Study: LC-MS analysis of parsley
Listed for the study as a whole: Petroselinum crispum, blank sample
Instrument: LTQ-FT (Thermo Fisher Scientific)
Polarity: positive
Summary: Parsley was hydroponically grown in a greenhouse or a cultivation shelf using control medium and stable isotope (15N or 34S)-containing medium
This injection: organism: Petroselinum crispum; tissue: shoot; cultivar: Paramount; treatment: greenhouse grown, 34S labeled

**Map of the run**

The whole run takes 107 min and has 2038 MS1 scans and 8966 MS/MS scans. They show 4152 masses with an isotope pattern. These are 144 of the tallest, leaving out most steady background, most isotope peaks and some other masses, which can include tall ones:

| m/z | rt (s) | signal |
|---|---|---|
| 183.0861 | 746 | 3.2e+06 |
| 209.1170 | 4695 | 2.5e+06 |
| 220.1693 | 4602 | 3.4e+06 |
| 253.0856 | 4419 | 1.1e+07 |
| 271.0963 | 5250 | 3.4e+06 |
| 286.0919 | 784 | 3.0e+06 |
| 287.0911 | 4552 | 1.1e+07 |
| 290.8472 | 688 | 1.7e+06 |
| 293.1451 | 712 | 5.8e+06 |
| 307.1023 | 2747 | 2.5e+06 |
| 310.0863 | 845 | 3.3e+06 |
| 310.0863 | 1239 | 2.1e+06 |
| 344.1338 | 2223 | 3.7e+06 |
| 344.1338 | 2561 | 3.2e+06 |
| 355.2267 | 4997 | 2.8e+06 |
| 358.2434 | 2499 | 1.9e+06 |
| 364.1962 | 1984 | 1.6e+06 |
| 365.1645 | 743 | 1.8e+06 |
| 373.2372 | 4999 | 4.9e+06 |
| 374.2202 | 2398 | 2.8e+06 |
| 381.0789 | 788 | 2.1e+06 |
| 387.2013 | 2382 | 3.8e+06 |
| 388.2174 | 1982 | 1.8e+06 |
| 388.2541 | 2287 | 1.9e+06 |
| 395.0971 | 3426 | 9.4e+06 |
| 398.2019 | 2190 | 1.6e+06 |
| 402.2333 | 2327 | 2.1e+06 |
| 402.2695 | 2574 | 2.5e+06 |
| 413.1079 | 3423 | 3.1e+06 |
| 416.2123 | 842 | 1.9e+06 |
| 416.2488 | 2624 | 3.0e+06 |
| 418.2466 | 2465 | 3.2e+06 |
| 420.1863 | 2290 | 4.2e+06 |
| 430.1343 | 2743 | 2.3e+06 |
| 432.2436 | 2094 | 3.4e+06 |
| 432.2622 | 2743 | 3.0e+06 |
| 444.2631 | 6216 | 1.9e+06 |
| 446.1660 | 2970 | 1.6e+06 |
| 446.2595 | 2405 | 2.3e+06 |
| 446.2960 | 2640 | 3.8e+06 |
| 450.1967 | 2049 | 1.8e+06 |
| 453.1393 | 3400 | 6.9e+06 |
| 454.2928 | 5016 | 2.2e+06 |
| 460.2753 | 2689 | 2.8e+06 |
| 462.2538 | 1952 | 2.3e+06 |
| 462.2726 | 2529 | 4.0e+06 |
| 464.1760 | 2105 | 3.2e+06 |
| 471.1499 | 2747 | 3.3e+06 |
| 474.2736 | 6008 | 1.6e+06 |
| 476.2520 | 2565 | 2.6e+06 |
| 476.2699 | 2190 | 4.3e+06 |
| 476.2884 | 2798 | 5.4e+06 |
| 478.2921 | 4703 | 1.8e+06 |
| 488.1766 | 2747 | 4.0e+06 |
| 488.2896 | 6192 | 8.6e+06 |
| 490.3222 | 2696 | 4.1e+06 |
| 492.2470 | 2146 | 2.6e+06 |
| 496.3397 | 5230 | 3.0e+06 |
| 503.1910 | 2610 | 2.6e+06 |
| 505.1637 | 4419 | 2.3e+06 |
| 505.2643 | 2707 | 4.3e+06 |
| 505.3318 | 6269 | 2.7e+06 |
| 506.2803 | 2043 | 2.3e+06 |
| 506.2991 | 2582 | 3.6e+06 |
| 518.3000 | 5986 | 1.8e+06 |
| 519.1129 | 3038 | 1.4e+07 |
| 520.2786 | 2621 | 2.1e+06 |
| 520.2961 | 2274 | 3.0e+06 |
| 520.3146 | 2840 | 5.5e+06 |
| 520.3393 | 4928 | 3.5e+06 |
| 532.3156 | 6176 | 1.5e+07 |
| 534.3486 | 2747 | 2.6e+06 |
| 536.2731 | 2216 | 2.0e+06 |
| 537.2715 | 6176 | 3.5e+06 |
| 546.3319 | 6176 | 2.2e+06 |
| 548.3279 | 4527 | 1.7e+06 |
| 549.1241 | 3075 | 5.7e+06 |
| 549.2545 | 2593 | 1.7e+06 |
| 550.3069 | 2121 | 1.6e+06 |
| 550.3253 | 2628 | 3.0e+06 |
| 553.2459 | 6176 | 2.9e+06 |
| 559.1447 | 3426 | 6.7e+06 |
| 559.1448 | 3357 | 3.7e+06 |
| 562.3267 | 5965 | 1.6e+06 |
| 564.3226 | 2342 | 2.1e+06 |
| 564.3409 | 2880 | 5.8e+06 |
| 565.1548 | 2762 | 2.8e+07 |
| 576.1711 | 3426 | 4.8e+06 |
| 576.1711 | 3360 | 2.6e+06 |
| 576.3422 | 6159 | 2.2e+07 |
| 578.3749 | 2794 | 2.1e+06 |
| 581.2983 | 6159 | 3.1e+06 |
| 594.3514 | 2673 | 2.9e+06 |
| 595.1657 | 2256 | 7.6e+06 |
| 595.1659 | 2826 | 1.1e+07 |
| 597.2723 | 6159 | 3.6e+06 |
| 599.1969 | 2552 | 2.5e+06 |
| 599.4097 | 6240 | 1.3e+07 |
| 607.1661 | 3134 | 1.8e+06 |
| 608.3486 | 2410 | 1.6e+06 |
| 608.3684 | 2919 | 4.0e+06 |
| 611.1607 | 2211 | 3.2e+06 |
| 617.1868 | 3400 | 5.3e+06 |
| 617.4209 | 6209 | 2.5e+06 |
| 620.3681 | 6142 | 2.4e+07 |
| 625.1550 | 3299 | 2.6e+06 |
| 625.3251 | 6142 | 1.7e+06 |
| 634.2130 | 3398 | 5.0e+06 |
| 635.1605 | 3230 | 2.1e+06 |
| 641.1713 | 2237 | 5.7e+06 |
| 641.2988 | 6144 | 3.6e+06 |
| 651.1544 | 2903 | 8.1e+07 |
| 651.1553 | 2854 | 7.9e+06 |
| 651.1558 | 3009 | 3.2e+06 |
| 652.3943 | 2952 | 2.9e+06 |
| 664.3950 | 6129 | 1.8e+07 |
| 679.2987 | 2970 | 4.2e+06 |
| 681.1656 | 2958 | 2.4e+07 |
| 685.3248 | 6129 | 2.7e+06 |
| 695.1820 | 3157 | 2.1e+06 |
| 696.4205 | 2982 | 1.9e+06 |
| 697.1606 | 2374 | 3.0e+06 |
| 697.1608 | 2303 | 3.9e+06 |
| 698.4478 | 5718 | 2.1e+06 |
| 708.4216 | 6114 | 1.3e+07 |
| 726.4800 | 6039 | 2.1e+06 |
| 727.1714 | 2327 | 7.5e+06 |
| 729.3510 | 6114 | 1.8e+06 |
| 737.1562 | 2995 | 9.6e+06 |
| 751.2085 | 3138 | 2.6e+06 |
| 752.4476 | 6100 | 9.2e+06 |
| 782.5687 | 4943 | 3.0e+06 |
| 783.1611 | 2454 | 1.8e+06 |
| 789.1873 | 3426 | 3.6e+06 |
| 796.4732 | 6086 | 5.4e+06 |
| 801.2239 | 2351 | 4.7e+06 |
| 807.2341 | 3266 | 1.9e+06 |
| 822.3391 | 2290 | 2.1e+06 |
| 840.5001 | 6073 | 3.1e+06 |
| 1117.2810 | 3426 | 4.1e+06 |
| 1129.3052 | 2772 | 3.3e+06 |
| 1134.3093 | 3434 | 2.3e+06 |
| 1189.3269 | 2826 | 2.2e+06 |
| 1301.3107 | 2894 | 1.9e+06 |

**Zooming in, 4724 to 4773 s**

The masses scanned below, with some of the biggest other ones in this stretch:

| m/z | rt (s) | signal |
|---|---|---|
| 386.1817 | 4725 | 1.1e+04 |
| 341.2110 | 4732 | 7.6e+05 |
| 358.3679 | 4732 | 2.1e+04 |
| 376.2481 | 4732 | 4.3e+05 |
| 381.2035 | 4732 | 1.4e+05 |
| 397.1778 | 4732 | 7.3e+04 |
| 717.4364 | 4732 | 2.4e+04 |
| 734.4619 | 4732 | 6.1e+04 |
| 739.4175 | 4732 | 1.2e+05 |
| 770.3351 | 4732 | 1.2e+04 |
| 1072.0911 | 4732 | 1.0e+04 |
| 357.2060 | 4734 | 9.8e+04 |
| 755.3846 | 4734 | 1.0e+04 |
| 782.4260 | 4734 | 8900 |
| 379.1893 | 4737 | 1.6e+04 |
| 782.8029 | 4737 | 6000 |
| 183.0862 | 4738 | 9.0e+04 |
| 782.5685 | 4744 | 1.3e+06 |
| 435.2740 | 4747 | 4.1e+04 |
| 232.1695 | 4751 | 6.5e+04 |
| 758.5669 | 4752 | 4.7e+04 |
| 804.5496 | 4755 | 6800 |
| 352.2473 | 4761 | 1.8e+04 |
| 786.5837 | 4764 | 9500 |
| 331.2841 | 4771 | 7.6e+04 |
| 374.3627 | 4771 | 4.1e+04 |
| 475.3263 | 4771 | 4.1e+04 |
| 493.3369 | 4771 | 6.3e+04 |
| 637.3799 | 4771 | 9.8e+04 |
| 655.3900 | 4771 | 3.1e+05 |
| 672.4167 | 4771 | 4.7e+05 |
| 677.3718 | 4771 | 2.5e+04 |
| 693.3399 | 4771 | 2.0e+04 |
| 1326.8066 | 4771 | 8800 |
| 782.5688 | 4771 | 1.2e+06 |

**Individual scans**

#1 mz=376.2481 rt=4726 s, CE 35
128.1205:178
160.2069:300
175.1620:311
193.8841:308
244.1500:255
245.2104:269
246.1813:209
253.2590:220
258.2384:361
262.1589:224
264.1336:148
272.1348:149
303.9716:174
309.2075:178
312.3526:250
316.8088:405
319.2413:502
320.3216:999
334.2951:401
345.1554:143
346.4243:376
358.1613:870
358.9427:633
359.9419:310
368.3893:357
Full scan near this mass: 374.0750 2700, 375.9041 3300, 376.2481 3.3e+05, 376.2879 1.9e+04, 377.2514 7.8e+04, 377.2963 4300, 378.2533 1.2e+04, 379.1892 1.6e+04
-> Best ion formula, uncertain: C22H34NO4+. Some main peaks are unassigned, so the spectrum may be mixed.

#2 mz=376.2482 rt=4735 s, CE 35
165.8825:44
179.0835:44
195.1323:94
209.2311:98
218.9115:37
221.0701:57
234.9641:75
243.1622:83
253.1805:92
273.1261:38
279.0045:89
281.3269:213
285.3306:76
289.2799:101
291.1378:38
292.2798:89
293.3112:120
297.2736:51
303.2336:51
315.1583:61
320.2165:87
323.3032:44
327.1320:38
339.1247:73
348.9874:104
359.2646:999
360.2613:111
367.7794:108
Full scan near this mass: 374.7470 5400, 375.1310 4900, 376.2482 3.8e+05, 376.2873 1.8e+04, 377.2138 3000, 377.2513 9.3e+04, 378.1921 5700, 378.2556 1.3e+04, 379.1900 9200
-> Best ion formula, uncertain: C22H34NO4+. Some main peaks are unassigned, so the spectrum may be mixed.

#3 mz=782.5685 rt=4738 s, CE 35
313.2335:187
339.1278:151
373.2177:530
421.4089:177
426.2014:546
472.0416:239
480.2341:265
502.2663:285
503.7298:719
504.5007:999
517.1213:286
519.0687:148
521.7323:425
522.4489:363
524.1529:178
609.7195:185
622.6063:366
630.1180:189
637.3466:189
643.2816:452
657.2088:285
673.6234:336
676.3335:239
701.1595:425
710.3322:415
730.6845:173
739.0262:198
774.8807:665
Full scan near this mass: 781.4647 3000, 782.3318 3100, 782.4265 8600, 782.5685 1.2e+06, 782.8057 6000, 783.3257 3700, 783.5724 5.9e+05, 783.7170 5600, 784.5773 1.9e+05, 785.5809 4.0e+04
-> Best ion formula, uncertain: C44H81NO8P+. Some main peaks are unassigned, so the spectrum may be mixed.

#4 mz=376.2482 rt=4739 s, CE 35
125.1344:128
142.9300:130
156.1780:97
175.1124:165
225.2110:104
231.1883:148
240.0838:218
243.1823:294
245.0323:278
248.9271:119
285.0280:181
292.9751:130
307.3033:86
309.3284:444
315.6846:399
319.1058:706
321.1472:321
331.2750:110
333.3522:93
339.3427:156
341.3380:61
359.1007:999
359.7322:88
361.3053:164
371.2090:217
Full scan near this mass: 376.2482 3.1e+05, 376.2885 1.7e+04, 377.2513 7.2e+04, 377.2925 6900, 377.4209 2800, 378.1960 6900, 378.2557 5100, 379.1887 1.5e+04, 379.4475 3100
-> Best ion formula, uncertain: C22H34NO4+. Some main peaks are unassigned, so the spectrum may be mixed.

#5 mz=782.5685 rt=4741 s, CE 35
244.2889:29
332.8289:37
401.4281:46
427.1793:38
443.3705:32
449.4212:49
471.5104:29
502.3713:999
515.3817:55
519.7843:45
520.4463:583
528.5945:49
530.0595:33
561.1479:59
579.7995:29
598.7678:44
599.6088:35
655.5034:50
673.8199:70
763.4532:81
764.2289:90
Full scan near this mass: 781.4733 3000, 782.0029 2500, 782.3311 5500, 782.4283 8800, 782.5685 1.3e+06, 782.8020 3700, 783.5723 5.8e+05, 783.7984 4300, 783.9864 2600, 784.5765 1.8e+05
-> Best ion formula, uncertain: C44H81NO8P+.

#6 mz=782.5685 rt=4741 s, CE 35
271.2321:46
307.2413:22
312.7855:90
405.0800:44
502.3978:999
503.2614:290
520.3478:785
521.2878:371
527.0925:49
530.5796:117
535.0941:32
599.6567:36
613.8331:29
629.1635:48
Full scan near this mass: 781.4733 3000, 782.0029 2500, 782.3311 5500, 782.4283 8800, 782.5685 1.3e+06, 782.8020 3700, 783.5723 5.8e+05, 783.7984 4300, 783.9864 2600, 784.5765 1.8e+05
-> Best ion formula, uncertain: C44H81NO8P+.

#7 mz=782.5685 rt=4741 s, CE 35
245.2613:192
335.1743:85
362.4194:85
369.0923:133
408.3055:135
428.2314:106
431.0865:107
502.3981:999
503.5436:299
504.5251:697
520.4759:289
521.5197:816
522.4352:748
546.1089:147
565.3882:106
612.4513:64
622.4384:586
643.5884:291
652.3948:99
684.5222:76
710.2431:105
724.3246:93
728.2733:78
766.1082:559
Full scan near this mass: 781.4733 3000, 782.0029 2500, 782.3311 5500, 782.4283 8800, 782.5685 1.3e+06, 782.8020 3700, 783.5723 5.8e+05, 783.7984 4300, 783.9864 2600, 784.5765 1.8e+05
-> Best ion formula, uncertain: C44H81NO8P+. A better scan would help confirm this.

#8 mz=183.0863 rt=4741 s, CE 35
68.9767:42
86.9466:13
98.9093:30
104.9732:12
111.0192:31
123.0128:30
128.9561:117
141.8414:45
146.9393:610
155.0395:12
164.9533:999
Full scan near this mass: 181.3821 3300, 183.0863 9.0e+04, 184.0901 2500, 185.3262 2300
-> Best ion formula, uncertain: C6H15O6+. Some main peaks are unassigned, so the spectrum may be mixed.

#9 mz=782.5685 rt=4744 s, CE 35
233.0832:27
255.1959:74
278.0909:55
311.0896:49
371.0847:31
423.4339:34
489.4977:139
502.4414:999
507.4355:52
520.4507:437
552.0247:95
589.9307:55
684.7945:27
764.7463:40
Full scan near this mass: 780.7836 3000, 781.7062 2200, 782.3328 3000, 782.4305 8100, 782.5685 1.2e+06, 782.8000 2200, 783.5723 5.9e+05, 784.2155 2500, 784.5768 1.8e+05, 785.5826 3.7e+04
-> Best ion formula, uncertain: C44H81NO8P+.

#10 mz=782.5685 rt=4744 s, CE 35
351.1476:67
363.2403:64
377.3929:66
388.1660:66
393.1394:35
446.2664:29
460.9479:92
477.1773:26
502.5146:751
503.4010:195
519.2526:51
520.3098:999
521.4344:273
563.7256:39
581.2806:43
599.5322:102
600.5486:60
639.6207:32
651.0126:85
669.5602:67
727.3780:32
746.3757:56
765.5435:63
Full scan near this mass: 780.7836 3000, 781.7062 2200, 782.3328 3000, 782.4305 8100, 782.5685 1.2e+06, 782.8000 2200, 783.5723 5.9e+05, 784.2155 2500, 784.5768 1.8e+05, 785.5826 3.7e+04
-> Best ion formula, uncertain: C44H81NO8P+. A better scan would help confirm this.

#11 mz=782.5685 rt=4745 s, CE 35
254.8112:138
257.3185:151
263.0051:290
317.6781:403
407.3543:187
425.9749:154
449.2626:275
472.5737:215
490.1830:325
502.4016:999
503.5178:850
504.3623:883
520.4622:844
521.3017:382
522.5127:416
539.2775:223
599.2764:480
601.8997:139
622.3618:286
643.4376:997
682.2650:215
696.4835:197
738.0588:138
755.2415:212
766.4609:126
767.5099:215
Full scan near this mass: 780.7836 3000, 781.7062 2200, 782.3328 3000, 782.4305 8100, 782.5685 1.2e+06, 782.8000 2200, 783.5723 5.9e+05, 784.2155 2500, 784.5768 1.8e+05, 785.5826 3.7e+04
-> A weak lead: PC 36:4, C44H80NO8P, [M+H]+.

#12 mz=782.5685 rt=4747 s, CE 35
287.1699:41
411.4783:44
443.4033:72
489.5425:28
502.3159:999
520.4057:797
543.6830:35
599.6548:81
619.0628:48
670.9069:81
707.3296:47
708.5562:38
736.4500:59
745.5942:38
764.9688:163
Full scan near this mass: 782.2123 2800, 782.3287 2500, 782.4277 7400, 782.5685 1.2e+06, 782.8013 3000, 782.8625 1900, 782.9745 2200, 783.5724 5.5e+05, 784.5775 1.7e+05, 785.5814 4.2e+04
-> Best ion formula, uncertain: C44H81NO8P+. Some main peaks are unassigned, so the spectrum may be mixed.

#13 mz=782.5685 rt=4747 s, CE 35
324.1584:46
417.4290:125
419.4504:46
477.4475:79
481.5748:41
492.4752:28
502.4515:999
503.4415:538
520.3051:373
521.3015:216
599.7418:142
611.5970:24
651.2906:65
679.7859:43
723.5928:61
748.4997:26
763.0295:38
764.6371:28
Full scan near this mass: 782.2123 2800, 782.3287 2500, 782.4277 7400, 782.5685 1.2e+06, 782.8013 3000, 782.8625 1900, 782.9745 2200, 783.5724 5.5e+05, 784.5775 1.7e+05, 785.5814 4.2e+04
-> A weak lead: PC 36:4, C44H80NO8P, [M+H]+. A better scan would help confirm this. Estimated probability 0.69.
Annotated peaks:
  477.4475 C35H57+
  520.3051 C25H47NO8P+

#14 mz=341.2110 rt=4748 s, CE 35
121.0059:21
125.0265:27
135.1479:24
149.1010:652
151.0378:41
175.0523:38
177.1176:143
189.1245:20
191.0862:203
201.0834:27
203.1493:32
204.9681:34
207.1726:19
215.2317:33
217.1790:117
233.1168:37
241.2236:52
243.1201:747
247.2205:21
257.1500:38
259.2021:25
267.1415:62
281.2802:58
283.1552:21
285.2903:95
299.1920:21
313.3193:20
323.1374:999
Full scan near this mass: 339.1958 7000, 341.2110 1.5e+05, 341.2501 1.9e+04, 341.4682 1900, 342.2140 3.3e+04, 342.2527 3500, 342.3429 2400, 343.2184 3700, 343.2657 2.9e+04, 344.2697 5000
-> Best ion formula, uncertain: C22H29O3+. Some main peaks are unassigned, so the spectrum may be mixed.

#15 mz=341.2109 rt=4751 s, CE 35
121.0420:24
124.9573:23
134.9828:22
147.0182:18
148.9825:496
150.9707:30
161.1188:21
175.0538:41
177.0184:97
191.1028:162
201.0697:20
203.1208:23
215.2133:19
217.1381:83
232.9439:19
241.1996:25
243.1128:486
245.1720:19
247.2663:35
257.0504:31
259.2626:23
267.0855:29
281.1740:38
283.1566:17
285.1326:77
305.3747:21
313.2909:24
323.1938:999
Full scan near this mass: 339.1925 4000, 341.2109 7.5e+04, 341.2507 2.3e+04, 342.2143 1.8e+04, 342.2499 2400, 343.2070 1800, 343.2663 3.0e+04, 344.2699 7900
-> Best ion formula, uncertain: C22H29O3+. Some main peaks are unassigned, so the spectrum may be mixed.

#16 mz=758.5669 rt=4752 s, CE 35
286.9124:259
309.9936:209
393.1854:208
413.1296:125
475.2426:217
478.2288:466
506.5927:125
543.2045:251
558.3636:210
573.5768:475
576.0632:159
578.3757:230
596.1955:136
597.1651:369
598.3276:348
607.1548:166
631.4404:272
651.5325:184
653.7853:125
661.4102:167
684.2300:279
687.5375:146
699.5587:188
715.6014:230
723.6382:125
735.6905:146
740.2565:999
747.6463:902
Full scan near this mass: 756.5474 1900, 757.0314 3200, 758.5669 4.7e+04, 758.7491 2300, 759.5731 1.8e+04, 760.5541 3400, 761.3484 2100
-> Best ion formula, uncertain: C42H81NO8P+. A better scan would help confirm this. Some main peaks are unassigned, so the spectrum may be mixed.

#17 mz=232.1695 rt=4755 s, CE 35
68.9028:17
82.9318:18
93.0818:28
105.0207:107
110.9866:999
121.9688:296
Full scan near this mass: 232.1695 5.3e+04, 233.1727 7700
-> Best ion formula, uncertain: C15H22NO+. Some main peaks are unassigned, so the spectrum may be mixed.

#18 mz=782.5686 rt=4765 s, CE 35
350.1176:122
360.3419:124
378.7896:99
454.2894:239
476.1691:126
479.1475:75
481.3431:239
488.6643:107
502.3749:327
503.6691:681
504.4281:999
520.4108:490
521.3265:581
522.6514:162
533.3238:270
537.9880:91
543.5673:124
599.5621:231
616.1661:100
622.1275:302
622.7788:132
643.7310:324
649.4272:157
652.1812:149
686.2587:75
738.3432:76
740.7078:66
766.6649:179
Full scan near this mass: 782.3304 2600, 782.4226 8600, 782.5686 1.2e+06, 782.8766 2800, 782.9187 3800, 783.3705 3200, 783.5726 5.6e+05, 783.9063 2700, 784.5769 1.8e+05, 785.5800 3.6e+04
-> Best ion formula, uncertain: C44H81NO8P+.

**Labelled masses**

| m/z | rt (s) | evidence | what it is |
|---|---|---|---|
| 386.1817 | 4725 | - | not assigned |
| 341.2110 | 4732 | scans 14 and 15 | tentatively C22H29O3+ (the spectrum may be mixed) |
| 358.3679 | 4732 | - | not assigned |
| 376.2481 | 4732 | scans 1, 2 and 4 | tentatively C22H34NO4+ (the spectrum may be mixed), which with 381.2035, 397.1778, 717.4364, 739.4175 and 734.4619 fits [M+NH4]+ of C22H30O4 |
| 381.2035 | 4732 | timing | probably [M+Na]+ of the molecule that gives 376.2481 (tentatively C22H30O4) |
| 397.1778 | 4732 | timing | probably [M+K]+ of the molecule that gives 376.2481 (tentatively C22H30O4) |
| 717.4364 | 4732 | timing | probably [2M+H]+ of the molecule that gives 376.2481 (tentatively C22H30O4) |
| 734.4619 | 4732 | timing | probably [2M+NH4]+ of the molecule that gives 376.2481 (tentatively C22H30O4) |
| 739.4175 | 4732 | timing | probably [2M+Na]+ of the molecule that gives 376.2481 (tentatively C22H30O4) |
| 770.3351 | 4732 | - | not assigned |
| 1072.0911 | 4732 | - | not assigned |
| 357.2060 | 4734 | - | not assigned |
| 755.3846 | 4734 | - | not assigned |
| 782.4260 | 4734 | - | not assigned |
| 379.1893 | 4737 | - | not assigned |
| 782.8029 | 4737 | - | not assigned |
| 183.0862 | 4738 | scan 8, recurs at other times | tentatively C6H15O6+ (the spectrum may be mixed) (perhaps background, or a peak's tail) |
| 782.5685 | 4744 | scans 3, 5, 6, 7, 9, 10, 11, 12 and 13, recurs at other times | tentatively PC 36:4, C44H80NO8P [M+H]+ (perhaps background, or a peak's tail) |
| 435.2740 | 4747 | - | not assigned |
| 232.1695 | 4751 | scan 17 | tentatively C15H22NO+ (the spectrum may be mixed) |
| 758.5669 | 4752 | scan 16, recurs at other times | tentatively C42H81NO8P+ (the spectrum may be mixed) (perhaps background, or a peak's tail) |
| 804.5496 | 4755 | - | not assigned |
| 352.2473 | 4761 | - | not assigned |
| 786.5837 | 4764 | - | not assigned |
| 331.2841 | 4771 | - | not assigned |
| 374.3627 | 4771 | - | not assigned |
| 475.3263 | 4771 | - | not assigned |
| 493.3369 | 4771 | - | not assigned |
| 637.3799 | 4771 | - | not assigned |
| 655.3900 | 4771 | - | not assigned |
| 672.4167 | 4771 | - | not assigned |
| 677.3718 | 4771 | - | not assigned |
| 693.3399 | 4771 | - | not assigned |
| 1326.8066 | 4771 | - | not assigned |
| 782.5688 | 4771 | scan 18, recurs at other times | tentatively C44H81NO8P+ (perhaps background, or a peak's tail) |

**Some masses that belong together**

- At 4732 s, 6 masses probably come from one molecule, C22H30O4: 376.2481 [M+NH4]+, 381.2035 [M+Na]+, 397.1778 [M+K]+, 717.4364 [2M+H]+, 739.4175 [2M+Na]+ and 734.4619 [2M+NH4]+.